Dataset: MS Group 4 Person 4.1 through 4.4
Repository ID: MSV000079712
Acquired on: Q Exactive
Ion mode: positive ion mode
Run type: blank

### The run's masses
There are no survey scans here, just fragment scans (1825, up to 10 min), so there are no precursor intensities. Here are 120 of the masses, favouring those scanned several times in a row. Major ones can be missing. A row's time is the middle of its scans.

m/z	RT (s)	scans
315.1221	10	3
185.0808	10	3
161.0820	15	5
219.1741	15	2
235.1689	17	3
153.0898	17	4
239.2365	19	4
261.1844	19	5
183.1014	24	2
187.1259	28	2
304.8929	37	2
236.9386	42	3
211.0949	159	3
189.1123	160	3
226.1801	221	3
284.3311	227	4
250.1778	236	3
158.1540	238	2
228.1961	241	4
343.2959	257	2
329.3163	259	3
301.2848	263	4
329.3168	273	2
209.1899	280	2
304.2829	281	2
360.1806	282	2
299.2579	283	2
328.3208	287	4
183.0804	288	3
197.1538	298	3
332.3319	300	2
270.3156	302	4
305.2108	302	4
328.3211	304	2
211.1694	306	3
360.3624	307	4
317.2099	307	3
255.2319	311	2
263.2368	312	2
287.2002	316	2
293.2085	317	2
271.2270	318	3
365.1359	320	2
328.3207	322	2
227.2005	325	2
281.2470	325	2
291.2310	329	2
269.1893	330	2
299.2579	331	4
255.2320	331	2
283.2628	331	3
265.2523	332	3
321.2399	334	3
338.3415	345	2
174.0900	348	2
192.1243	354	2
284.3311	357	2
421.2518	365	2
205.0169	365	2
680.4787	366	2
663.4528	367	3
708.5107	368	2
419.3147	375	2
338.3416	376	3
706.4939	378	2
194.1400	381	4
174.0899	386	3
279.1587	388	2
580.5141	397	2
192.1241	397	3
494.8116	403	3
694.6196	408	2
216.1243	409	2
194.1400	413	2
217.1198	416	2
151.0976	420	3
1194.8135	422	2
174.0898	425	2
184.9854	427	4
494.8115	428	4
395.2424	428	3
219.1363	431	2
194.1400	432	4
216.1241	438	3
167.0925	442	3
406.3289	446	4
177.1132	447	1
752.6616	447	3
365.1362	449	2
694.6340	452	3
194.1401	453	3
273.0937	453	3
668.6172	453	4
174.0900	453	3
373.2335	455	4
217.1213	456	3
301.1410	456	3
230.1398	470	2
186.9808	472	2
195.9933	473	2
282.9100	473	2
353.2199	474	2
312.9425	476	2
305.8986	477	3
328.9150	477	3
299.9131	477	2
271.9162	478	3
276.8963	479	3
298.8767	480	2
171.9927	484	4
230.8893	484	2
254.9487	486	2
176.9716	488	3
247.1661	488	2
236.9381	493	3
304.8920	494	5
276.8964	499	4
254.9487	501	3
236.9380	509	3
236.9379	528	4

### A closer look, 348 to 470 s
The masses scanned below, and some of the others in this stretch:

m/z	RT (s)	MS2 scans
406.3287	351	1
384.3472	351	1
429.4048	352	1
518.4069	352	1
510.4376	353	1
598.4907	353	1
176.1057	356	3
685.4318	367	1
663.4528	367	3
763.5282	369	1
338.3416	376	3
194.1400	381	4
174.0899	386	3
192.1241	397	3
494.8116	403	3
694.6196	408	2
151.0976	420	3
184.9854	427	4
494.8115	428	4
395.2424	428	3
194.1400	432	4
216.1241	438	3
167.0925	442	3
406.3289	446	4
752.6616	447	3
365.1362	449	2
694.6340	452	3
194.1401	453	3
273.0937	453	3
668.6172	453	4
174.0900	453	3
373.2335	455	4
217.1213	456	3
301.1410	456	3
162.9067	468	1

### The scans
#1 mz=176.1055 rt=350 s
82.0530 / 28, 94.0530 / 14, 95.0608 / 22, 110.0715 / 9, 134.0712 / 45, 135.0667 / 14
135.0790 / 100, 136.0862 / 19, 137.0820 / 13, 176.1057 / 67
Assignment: Low-mass fragments fit 135.0667 C6H7N4+, 134.0712 C7H8N3+, 110.0715 C5H8N3+. No confident formula. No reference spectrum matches.

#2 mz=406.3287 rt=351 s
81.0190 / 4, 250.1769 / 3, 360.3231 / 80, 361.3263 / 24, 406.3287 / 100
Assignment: Composition C23H45NNaO3+; not identified further. Another ion of the same compound would help confirm this.

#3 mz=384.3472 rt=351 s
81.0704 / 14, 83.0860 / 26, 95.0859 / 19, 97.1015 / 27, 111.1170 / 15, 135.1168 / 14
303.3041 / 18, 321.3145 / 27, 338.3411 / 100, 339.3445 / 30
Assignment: Ion C23H46NO3+, likely [M+H]+ of C23H45NO3; structure open.

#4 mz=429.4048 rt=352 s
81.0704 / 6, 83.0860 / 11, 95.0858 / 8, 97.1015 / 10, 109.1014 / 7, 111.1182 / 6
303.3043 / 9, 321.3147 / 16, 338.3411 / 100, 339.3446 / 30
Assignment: Low-mass fragments fit 109.1014 C8H13+, 97.1015 C7H13+, 95.0858 C7H11+, 83.0860 C6H11+, 81.0704 C6H9+. No confident formula. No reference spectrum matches.

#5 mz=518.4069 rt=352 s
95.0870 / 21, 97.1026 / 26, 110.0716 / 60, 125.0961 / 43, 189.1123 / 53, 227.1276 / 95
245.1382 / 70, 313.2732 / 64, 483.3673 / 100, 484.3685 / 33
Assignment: Composition C28H56NO7+; not identified further.

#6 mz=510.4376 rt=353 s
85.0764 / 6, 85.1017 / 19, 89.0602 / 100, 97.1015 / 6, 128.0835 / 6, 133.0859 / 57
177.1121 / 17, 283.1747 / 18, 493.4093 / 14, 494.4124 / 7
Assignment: [M+NH4]+ of C27H56O7; a weak lead is CCCCCCCCCCCCCCCOCCOCCOCCOCCOCCOCCO or something close to it. Likely class: Organooxygen compounds.
Annotated peaks: 85.1017 = C6H13+; 97.1015 = C7H13+

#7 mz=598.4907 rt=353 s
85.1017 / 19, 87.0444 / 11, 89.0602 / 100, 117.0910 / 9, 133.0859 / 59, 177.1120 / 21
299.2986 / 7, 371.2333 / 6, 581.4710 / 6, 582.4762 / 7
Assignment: [M+NH4]+ of C31H64O9; a weak lead is CCCCCCCCCCCCCCCOCCOCCOCCOCCOCCOCCOCCOCCO or something close to it. Likely class: Organooxygen compounds.
Annotated peaks: 85.1017 = C6H13+; 87.0444 = C4H7O2+; 117.0910 = C6H13O2+

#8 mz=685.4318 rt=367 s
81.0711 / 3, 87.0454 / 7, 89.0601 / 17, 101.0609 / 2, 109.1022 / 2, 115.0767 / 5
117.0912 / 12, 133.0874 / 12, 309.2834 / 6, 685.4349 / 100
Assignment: Low-mass fragments fit 117.0912 C6H13O2+, 89.0601 C4H9O2+. Commonly read as 89.0601 (polyethylene glycol unit), though other structures fit. No confident formula. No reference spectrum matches.

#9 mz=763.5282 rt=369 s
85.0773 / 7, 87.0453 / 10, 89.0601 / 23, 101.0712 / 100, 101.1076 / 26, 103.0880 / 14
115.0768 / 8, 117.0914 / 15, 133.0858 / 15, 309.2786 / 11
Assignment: Low-mass fragments fit 133.0858 C6H13O3+, 117.0914 C6H13O2+, 101.1076 C5H13N2+, 101.0712 C4H9N2O+, 89.0601 C4H9O2+. Commonly read as 133.0858 (polyethylene glycol unit), 89.0601 (polyethylene glycol unit), though other structures fit. No confident formula. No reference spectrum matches.

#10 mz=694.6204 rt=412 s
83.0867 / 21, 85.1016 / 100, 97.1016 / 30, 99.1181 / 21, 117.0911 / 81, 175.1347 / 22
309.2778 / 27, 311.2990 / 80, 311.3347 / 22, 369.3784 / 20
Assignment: Low-mass fragments fit 117.0911 C6H13O2+, 97.1016 C7H13+, 85.1016 C6H13+. No confident formula. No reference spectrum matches.

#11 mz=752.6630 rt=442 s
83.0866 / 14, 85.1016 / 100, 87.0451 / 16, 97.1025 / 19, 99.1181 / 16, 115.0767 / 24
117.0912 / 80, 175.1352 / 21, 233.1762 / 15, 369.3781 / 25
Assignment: Low-mass fragments fit 117.0912 C6H13O2+, 85.1016 C6H13+. No confident formula. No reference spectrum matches.

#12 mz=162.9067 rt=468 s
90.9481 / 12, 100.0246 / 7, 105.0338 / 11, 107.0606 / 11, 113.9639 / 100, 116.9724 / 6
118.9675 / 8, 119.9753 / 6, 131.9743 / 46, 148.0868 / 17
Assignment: No confident formula. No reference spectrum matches.

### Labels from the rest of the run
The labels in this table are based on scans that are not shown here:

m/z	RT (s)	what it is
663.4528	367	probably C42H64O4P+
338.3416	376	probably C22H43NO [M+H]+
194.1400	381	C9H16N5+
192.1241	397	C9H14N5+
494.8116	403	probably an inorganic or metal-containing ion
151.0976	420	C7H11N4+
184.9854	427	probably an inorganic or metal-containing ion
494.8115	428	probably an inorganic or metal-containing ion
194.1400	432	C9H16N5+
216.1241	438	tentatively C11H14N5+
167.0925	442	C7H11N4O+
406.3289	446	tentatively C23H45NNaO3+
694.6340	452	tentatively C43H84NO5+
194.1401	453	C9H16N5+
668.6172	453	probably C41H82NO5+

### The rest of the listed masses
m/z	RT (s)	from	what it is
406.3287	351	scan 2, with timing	probably [M+Na]+ of the molecule that gives 384.3472 (C23H45NO3)
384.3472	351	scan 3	probably C23H45NO3 [M+H]+
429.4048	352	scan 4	no label
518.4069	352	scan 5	probably C28H56NO7+
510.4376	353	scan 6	tentatively CCCCCCCCCCCCCCCOCCOCCOCCOCCOCCOCCO or an isomer, C27H56O7 [M+NH4]+, usually a lab contaminant
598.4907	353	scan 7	tentatively CCCCCCCCCCCCCCCOCCOCCOCCOCCOCCOCCOCCOCCO or an isomer, C31H64O9 [M+NH4]+, usually a lab contaminant
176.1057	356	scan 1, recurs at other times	no label (perhaps background, or a peak's tail)
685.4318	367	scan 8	no label
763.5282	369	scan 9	no label
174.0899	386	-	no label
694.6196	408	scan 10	no label
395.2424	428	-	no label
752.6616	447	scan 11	no label
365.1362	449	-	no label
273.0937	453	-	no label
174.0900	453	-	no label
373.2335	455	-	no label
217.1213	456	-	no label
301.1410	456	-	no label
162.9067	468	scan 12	no label

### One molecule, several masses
- At 351 s, 2 masses probably come from one molecule, C23H45NO3: 384.3472 [M+H]+ and 406.3287 [M+Na]+.